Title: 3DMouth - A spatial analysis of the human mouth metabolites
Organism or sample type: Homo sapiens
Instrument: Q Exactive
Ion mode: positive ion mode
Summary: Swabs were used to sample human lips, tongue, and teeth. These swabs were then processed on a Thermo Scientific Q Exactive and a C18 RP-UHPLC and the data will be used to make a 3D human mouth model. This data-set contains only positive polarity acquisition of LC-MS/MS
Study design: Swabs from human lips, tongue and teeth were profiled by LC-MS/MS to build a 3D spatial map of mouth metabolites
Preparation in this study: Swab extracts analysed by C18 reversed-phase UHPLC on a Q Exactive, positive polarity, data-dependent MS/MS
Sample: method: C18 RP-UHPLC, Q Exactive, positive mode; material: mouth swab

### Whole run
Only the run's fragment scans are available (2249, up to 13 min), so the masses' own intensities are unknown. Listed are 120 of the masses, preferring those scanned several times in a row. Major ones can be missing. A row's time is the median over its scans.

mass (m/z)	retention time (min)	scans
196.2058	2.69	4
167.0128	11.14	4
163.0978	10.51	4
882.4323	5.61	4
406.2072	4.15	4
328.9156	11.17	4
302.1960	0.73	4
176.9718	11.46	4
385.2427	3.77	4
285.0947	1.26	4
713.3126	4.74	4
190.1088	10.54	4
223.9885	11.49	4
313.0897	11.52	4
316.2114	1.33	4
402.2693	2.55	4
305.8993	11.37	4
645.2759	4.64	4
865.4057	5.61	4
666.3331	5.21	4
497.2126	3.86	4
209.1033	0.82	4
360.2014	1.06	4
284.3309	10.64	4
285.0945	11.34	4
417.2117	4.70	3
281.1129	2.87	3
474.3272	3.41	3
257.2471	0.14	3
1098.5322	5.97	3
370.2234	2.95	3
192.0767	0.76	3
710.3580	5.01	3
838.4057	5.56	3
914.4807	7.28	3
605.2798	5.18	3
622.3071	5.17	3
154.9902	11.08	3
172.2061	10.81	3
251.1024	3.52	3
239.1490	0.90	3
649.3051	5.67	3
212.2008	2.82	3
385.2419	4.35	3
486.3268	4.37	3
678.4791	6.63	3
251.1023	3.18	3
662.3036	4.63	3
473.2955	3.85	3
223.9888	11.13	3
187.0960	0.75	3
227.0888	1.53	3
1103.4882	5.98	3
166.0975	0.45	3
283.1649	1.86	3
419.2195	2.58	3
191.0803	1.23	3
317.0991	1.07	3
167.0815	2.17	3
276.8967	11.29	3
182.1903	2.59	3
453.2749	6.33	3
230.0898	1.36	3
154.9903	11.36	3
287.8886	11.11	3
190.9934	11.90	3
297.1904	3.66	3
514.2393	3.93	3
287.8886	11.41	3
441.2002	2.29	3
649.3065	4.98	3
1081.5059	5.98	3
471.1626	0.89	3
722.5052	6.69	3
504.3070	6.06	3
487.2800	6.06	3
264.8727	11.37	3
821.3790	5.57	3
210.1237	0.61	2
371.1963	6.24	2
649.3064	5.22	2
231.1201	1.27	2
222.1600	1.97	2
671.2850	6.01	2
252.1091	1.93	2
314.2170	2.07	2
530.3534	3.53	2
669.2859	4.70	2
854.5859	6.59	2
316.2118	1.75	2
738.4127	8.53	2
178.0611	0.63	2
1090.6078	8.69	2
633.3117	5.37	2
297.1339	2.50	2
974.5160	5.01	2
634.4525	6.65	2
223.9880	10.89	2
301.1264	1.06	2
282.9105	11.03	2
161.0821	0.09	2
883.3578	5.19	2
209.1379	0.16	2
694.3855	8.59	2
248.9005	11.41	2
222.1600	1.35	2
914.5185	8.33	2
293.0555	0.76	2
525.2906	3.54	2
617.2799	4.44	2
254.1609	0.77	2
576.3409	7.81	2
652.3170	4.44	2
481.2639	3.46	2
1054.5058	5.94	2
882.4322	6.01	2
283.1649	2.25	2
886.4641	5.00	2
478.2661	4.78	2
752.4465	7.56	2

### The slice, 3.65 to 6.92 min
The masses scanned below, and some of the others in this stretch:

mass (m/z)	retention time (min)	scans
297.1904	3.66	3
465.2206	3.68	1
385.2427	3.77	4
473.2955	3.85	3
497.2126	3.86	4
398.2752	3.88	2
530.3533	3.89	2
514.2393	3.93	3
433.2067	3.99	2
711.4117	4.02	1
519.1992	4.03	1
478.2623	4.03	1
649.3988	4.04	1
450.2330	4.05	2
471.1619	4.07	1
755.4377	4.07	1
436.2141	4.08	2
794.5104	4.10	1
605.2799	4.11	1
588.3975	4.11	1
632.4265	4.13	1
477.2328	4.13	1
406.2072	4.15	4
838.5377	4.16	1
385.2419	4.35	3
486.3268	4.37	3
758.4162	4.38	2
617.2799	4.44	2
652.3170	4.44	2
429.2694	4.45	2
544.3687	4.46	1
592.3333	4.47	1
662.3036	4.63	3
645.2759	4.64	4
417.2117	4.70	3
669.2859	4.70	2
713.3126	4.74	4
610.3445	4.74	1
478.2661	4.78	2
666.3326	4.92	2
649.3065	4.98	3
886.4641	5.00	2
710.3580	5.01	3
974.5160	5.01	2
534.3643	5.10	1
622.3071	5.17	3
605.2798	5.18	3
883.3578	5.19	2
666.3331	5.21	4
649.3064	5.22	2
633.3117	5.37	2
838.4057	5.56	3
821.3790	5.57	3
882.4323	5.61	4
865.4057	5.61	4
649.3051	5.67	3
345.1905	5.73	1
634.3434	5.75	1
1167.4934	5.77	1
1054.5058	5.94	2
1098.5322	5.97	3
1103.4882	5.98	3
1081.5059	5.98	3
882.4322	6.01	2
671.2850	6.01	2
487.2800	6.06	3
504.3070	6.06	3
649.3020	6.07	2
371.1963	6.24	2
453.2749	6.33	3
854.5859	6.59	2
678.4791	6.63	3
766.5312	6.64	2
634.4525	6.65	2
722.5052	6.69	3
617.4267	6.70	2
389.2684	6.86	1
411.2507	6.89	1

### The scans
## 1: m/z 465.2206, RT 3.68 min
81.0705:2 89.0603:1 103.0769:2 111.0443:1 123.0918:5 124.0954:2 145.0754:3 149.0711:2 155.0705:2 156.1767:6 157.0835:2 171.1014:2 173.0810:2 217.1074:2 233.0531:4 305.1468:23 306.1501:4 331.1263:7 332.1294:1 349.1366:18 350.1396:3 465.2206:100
Small ions: 123.0918 C7H11N2+, 103.0769 C5H11O2+, 89.0603 C4H9O2+, 81.0705 C6H9+. No formula scored well. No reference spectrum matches.

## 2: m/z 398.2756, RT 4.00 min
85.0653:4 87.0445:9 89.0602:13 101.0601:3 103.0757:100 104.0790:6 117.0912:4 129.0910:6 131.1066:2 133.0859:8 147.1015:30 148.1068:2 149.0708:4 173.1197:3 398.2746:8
Tentatively C=CCOCCOCCOCCOCCOCCOCCOCCOC (C18H36O8, [M+NH4]+). Estimated probability 0.68. Likely class: Organooxygen compounds.
Candidates for C18H36O8 [M+NH4]+, with the chance of each:
- C=CCOCCOCCOCCOCCOCCOCCOCCOC, p=0.68
- none of these, p=0.32

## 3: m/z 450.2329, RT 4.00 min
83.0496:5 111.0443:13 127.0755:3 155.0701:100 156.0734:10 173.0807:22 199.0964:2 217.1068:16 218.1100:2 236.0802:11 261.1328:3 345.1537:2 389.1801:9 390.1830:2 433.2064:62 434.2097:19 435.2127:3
Mass differences fit NH3 to 433.2064. Assigned product ions: 433.2064 C20H33O10+, 173.0807 C8H13O4+. Likely 1,4,7,14,17,20-hexaoxacyclohexacosane-8,13,21,26-tetrone, O=C1CCCCC(=O)OCCOCCOC(=O)CCCCC(=O)OCCOCCO1 (C20H32O10, [M+NH4]+). Estimated probability 0.74. Likely class: Carboxylic acids and derivatives.
Candidates for C20H32O10 [M+NH4]+, with the chance of each:
- 1,4,7,14,17,20-hexaoxacyclohexacosane-8,13,21,26-tetrone, O=C1CCCCC(=O)OCCOCCOC(=O)CCCCC(=O)OCCOCCO1, p=0.74
- none of these, p=0.26

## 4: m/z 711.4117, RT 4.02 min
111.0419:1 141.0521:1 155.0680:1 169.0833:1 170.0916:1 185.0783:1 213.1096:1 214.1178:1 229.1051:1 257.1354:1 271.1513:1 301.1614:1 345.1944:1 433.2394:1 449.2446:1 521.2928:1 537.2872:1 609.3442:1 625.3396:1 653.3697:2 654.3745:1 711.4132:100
Best ion formula, uncertain: C32H64NaO15+. Estimated probability 0.65.
Candidates for C32H64O15 [M+Na]+, with the chance of each:
- C=CCOCCOCCOCCOCCOCCOCCOCCOCCOCCOCCOCCOCCOCCOCCOC, p=0.23
- none of these, p=0.77

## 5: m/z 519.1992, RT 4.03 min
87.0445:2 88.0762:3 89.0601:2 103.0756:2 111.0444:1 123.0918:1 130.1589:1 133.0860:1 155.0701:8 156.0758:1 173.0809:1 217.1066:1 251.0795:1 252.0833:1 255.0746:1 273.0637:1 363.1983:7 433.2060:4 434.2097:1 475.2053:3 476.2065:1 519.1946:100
Small ions: 130.1589 C8H20N+, 123.0918 C7H11N2+, 89.0601 C4H9O2+, 88.0762 C4H10NO+, 87.0445 C4H7O2+. Commonly read as 89.0601 (polyethylene glycol unit), though other structures fit. No formula scored well. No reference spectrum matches.

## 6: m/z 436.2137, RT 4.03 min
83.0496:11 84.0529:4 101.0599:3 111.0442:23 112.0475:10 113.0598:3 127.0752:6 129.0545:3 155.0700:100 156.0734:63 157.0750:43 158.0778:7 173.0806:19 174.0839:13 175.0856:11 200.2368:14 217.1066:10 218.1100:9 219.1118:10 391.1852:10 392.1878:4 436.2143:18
Likely magnesium adduct ion: MgC16H34N3O9+. Estimated probability 0.76.

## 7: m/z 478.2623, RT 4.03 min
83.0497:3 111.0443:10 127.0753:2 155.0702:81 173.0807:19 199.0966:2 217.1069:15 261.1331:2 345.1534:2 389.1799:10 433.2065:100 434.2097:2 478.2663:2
Mass differences fit C2H7N to 433.2065. Ranked ion formulas (unconfirmed): C26H40NO5S+ 0.56; C22H40NO10+ 0.12. Top candidate: [M+H]+ of C26H39NO5S. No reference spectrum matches.

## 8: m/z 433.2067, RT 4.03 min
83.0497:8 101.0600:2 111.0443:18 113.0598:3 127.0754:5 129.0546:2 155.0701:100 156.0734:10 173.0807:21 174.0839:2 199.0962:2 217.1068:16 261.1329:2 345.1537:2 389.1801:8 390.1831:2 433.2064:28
Assigned product ions: 217.1068 C10H17O5+, 173.0807 C8H13O4+, 111.0443 C6H7O2+. Tentatively 1,4,7,14,17,20-hexaoxacyclohexacosane-8,13,21,26-tetrone, O=C1CCCCC(=O)OCCOCCOC(=O)CCCCC(=O)OCCOCCO1 (C20H32O10, [M+H]+). Estimated probability 0.67. Likely class: Carboxylic acids and derivatives.
Candidates for C20H32O10 [M+H]+, with the chance of each:
- 1,4,7,14,17,20-hexaoxacyclohexacosane-8,13,21,26-tetrone, O=C1CCCCC(=O)OCCOCCOC(=O)CCCCC(=O)OCCOCCO1, p=0.67
- none of these, p=0.33

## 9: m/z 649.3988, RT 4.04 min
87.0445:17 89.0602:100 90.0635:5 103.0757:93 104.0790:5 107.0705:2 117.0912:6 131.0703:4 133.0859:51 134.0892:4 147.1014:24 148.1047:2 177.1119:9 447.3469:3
Fragment formulas: 147.1014 C7H15O3+, 103.0757 C5H11O2+, 89.0602 C4H9O2+, 87.0445 C4H7O2+. Tentatively COCCOCCOCCOCCOCCOCCOCCOCCOCCOCCOCCOCCOCCOCCO (C29H60O15, [M+H]+). Estimated probability 0.56.
Candidates for C29H60O15 [M+H]+, with the chance of each:
- COCCOCCOCCOCCOCCOCCOCCOCCOCCOCCOCCOCCOCCOCCO, p=0.56
- none of these, p=0.44

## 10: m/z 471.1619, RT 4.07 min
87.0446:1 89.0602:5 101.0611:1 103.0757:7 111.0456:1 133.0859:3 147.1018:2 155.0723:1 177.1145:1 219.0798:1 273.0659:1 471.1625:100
Small ions: 111.0456 C6H7O2+, 101.0611 C5H9O2+, 89.0602 C4H9O2+, 87.0446 C4H7O2+. Commonly read as 89.0602 (polyethylene glycol unit), though other structures fit. Ranked ion formulas (unconfirmed): C20H27N2O11+ 0.17. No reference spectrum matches.

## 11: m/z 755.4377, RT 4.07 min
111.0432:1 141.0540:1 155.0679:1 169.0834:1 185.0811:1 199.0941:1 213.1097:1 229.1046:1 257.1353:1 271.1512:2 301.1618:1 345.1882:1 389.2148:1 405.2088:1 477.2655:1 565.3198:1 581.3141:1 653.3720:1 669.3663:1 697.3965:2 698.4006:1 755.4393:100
Fragments: 565.3198 C25H50NaO12+, 271.1512 C12H24NaO5+, 213.1097 C9H18NaO4+, 185.0811 C9H13O4+. C34H68NaO16+; most likely C34H68O16 as [M+Na]+. No structure assigned. Estimated probability 0.71.
Candidates for C34H68O16 [M+Na]+, with the chance of each:
- C=CCOCCOCCOCCOCCOCCOCCOCCOCCOCCOCCOCCOCCOCCOCCOCCOC, p=0.41
- C=COCCCOCCOCCOCCOCCOCCOCCOCCOCCOCCOCCOCCOCCOCCOCCOC, p=0.03
- none of these, p=0.56

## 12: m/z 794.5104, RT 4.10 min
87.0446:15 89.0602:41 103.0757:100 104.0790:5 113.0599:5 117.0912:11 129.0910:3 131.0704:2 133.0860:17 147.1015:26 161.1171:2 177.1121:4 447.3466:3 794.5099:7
Fragments: 147.1015 C7H15O3+, 117.0912 C6H13O2+, 113.0599 C6H9O2+, 103.0757 C5H11O2+, 89.0602 C4H9O2+, 87.0446 C4H7O2+. Best ion formula, uncertain: C36H76NO17+. Estimated probability 0.78.
Candidates for C36H72O17 [M+NH4]+, with the chance of each:
- C=CCOCCOCCOCCOCCOCCOCCOCCOCCOCCOCCOCCOCCOCCOCCOCCOCCOC, p=0.39
- C=COCCCOCCOCCOCCOCCOCCOCCOCCOCCOCCOCCOCCOCCOCCOCCOCCOC, p=0.06
- none of these, p=0.55

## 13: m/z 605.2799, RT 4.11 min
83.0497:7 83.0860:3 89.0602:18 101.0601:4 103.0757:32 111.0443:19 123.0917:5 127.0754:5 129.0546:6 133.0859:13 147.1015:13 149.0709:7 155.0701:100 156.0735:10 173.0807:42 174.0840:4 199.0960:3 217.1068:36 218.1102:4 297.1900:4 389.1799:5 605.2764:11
Best ion formula, uncertain: C28H45O14+. A better scan would help confirm this. Estimated probability 0.74.

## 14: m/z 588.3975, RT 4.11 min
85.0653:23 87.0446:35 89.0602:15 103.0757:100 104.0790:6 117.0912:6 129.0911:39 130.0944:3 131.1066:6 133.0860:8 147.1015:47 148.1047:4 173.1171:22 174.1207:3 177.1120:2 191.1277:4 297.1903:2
C27H58NO12+; most likely C27H54O12 as [M+NH4]+. No structure assigned. Estimated probability 0.88.

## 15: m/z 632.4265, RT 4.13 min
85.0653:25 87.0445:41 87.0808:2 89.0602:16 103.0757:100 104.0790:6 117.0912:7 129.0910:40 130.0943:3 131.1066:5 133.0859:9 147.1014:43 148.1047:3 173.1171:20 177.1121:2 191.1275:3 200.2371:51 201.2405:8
Best ion formula, uncertain: C29H62NO13+. A better scan would help confirm this. Estimated probability 0.81.

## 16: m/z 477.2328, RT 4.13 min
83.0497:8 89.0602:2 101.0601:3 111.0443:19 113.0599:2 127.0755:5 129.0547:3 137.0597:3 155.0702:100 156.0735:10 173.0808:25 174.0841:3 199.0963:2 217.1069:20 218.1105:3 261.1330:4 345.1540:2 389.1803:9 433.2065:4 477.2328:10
Peaks explained: 389.1803 C18H29O9+, 217.1069 C10H17O5+, 173.0808 C8H13O4+, 127.0755 C7H11O2+, 111.0443 C6H7O2+, 83.0497 C5H7O+. C22H37O11+; most likely C22H36O11 as [M+H]+. No structure assigned. Estimated probability 0.79.
Candidates for C22H36O11 [M+H]+, with the chance of each:
- O=C1CCCCC(=O)OCCOCCOC(=O)CCCCC(=O)OCCOCCOCCO1 (in silico), p=0.20
- none of these, p=0.80

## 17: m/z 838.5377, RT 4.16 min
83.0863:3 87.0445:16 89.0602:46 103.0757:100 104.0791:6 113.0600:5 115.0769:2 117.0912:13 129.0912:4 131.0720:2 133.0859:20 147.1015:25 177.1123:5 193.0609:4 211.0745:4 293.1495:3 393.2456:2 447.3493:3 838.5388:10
Peaks explained: 147.1015 C7H15O3+, 117.0912 C6H13O2+, 113.0600 C6H9O2+, 103.0757 C5H11O2+, 89.0602 C4H9O2+, 87.0445 C4H7O2+. C38H80NO18+; most likely C38H76O18 as [M+NH4]+. No structure assigned. Estimated probability 0.75.
Candidates for C38H76O18 [M+NH4]+, with the chance of each:
- C=CCOCCOCCOCCOCCOCCOCCOCCOCCOCCOCCOCCOCCOCCOCCOCCOCCOCCOC, p=0.32
- C=COCCCOCCOCCOCCOCCOCCOCCOCCOCCOCCOCCOCCOCCOCCOCCOCCOCCOC, p=0.05
- none of these, p=0.63

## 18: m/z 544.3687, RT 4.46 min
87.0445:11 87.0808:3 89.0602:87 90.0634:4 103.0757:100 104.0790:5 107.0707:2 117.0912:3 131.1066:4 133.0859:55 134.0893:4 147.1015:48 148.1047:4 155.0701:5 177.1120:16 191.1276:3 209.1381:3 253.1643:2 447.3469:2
C25H54NO11+; most likely C25H50O11 as [M+NH4]+. No structure assigned. Estimated probability 0.89.

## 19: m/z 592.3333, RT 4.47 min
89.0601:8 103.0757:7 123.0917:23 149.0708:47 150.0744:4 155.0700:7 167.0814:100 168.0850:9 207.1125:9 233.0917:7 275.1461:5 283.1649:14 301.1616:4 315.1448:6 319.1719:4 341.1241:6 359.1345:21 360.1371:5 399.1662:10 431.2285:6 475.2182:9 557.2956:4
Assigned product ions: 167.0814 C8H11N2O2+, 149.0708 C8H9N2O+, 123.0917 C7H11N2+. C29H46N5O8+; most likely C29H42N4O8 as [M+NH4]+. No structure assigned. Estimated probability 0.89. Likely class: Benzene and substituted derivatives.

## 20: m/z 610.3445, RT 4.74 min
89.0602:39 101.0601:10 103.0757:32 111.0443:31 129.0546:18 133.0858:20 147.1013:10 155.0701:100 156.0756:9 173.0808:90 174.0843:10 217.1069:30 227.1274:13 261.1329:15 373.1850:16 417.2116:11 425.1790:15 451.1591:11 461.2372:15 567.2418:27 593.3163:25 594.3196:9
Mass differences fit NH3 to 593.3163. Small ions: 89.0602 C4H9O2+. Commonly read as 89.0602 (polyethylene glycol unit), though other structures fit. Ranked ion formulas (unconfirmed): C32H49N3NaO7+ 0.10. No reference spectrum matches.

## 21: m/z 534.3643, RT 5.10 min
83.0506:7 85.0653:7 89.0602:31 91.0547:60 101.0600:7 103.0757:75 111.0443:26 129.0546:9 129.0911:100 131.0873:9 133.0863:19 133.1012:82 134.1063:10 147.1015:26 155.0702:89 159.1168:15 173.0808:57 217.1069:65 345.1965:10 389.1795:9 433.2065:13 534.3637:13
Assigned product ions: 217.1069 C10H17O5+, 129.0911 C7H13O2+, 103.0757 C5H11O2+. C27H52NO9+; most likely C27H48O9 as [M+NH4]+. No structure assigned. Estimated probability 0.94.

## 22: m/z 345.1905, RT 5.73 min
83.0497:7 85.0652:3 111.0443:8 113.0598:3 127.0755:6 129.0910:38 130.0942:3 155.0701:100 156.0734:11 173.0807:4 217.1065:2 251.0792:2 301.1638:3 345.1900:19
Ranked ion formulas (unconfirmed): C17H29O7+ 0.67. Top candidate: [M+H]+ of C17H28O7. Assuming C17H29O7+: peaks explained: 129.0910 C7H13O2+, 127.0755 C7H11O2+, 111.0443 C6H7O2+, 83.0497 C5H7O+. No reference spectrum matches.

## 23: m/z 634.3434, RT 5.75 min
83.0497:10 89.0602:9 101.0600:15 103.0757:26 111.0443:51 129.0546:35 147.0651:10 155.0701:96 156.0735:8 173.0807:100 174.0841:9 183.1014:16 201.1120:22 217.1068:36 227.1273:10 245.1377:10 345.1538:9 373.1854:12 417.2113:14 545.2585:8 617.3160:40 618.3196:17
Mass differences fit NH3 to 617.3160. Small ions: 89.0602 C4H9O2+. Ranked ion formulas (unconfirmed): C34H49N3NaO7+ 0.09. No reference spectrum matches.

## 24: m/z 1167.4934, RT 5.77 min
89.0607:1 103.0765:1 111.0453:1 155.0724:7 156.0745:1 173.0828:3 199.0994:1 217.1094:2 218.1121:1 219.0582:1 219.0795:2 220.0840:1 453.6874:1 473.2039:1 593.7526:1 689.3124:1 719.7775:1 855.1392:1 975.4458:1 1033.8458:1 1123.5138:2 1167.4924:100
Small ions: 111.0453 C6H7O2+, 103.0765 C5H11O2+, 89.0607 C4H9O2+. No formula scored well. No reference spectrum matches.

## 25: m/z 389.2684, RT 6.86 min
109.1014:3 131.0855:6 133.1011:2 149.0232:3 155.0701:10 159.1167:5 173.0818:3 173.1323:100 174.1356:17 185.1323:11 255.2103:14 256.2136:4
Fragments: 255.2103 C19H27+, 173.1323 C13H17+. Tentatively CC(C)c1ccc2c(c1)CCC1C(C)(C(=O)OCCOCCO)CCCC21C (C24H36O4, [M+H]+). Estimated probability 0.52. Likely class: Prenol lipids.
Candidates for C24H36O4 [M+H]+, with the chance of each:
- CC(C)c1ccc2c(c1)CCC1C(C)(C(=O)OCCOCCO)CCCC21C, p=0.52
- CC(C)c1ccc2c(c1)CCC1CC(C)(C(=O)OCCOCCO)CCC21C, p=0.04
- none of these, p=0.44

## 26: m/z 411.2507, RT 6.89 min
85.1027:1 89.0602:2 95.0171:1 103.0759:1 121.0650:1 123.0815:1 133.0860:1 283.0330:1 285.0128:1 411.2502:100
Elutes with scan 25, and together they fit one molecule, C24H36O4, as [M+H]+ there and [M+Na]+ here. The ion is then C24H36NaO4+.

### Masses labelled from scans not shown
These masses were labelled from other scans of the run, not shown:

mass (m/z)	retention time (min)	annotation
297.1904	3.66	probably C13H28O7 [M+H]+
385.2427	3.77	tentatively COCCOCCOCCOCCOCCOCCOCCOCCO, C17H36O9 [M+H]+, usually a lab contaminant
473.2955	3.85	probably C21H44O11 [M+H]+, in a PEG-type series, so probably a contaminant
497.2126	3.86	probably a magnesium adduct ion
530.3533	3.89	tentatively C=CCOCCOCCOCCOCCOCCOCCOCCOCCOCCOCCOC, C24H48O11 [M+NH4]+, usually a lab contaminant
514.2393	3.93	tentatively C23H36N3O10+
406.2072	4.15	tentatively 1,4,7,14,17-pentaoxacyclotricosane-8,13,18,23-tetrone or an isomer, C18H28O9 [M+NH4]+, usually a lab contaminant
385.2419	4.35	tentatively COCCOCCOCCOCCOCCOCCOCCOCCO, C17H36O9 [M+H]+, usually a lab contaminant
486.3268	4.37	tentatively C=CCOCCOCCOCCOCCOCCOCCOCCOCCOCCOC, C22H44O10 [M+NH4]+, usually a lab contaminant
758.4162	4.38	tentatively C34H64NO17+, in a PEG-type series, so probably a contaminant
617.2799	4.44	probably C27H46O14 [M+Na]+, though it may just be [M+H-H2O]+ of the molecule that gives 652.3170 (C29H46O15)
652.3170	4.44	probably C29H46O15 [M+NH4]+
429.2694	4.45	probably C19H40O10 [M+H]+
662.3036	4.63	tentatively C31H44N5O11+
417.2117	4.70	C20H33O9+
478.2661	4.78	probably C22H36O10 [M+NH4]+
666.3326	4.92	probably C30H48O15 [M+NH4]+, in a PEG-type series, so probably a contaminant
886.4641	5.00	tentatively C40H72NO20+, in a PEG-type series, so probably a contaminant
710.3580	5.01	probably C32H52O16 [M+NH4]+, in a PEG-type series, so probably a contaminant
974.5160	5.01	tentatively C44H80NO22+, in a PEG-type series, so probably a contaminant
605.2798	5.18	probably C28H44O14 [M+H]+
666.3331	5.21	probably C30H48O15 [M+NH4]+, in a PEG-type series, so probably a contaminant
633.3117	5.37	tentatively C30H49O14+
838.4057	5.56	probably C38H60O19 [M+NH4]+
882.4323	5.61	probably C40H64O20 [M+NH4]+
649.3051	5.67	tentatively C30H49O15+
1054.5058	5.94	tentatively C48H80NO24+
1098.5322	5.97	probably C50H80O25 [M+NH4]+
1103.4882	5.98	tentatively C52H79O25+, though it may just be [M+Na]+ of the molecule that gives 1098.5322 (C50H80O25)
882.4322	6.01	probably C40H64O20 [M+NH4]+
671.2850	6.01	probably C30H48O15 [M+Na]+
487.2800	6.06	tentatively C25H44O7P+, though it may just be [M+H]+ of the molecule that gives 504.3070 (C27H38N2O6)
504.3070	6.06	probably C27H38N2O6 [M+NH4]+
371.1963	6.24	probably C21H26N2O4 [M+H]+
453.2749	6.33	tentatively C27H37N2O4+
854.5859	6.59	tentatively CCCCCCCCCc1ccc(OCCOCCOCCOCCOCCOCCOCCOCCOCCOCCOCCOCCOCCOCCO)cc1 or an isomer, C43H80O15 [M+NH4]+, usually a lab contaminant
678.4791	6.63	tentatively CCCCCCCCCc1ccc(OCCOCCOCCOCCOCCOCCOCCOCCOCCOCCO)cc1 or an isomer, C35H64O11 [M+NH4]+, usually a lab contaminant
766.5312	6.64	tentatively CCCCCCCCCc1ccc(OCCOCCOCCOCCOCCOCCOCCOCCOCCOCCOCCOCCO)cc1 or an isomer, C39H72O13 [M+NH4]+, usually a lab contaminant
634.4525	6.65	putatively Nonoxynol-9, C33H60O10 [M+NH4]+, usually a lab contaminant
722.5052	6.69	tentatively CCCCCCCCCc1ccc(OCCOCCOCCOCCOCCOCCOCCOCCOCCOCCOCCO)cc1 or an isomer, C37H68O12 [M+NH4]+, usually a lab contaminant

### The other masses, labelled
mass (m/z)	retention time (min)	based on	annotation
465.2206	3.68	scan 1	unlabelled
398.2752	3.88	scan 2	tentatively C=CCOCCOCCOCCOCCOCCOCCOCCOC, C18H36O8 [M+NH4]+, usually a lab contaminant
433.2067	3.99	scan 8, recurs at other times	tentatively 1,4,7,14,17,20-hexaoxacyclohexacosane-8,13,21,26-tetrone, C20H32O10 [M+H]+, usually a lab contaminant (perhaps background, or a peak's tail)
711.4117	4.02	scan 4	tentatively C32H64NaO15+
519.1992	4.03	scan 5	unlabelled
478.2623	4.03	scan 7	unlabelled
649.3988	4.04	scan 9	tentatively COCCOCCOCCOCCOCCOCCOCCOCCOCCOCCOCCOCCOCCOCCO, C29H60O15 [M+H]+, usually a lab contaminant
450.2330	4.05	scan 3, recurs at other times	likely 1,4,7,14,17,20-hexaoxacyclohexacosane-8,13,21,26-tetrone, C20H32O10 [M+NH4]+, usually a lab contaminant (perhaps background, or a peak's tail)
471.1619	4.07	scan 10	unlabelled
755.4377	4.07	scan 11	probably C34H68O16 [M+Na]+
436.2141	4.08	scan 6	probably a magnesium adduct ion
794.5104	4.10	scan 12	tentatively C36H76NO17+, in a PEG-type series, so probably a contaminant
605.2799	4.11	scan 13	tentatively C28H45O14+
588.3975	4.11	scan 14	probably C27H54O12 [M+NH4]+, in a PEG-type series, so probably a contaminant
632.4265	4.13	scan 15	tentatively C29H62NO13+, in a PEG-type series, so probably a contaminant
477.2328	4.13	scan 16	probably C22H36O11 [M+H]+, in a PEG-type series, so probably a contaminant
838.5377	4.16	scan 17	probably C38H76O18 [M+NH4]+, in a PEG-type series, so probably a contaminant
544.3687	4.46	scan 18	probably C25H50O11 [M+NH4]+, in a PEG-type series, so probably a contaminant
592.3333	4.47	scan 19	probably C29H42N4O8 [M+NH4]+
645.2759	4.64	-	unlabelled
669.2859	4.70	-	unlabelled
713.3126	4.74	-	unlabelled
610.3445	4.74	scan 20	unlabelled
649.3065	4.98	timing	probably [M+H]+ of the molecule that gives 666.3326 (C30H48O15), in a PEG-type series, so probably a contaminant
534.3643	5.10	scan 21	probably C27H48O9 [M+NH4]+
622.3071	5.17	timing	probably [M+NH4]+ of the molecule that gives 605.2798 (C28H44O14)
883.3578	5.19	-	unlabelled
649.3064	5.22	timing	probably [M+H]+ of the molecule that gives 666.3331 (C30H48O15), in a PEG-type series, so probably a contaminant
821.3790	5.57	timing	probably [M+H]+ of the molecule that gives 838.4057 (C38H60O19)
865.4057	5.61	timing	probably [M+H]+ of the molecule that gives 882.4323 (C40H64O20)
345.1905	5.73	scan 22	unlabelled
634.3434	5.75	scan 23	unlabelled
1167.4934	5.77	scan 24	unlabelled
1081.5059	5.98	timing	probably [M+H]+ of the molecule that gives 1098.5322 (C50H80O25)
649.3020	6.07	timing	probably [M+H]+ of the molecule that gives 671.2850 (C30H48O15)
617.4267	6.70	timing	probably [M+H]+ of the molecule that gives 634.4525 (putatively Nonoxynol-9), usually a lab contaminant
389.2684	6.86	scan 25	tentatively CC(C)c1ccc2c(c1)CCC1C(C)(C(=O)OCCOCCO)CCCC21C, C24H36O4 [M+H]+
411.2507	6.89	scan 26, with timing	probably [M+Na]+ of the molecule that gives 389.2684 (C24H36O4)

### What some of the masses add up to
- At 4.92 min, 2 masses probably come from one molecule, C30H48O15, in a PEG-type series, so probably a contaminant: 666.3326 [M+NH4]+ and 649.3065 [M+H]+.
- At 5.18 min, 2 masses probably come from one molecule, C28H44O14: 605.2798 [M+H]+ and 622.3071 [M+NH4]+.
- At 5.21 min, 2 masses probably come from one molecule, C30H48O15, in a PEG-type series, so probably a contaminant: 666.3331 [M+NH4]+ and 649.3064 [M+H]+.
- At 5.56 min, 2 masses probably come from one molecule, C38H60O19: 838.4057 [M+NH4]+ and 821.3790 [M+H]+.
- At 5.61 min, 2 masses probably come from one molecule, C40H64O20: 882.4323 [M+NH4]+ and 865.4057 [M+H]+.
- At 5.97 min, 2 masses probably come from one molecule, C50H80O25: 1098.5322 [M+NH4]+ and 1081.5059 [M+H]+.
- At 6.01 min, 2 masses probably come from one molecule, C30H48O15: 671.2850 [M+Na]+ and 649.3020 [M+H]+.
- At 6.65 min, 2 masses probably come from one molecule, putatively Nonoxynol-9 (C33H60O10), usually a lab contaminant: 634.4525 [M+NH4]+ and 617.4267 [M+H]+.
- At 6.86 min, 2 masses probably come from one molecule, tentatively CC(C)c1ccc2c(c1)CCC1C(C)(C(=O)OCCOCCO)CCCC21C (C24H36O4): 389.2684 [M+H]+ and 411.2507 [M+Na]+.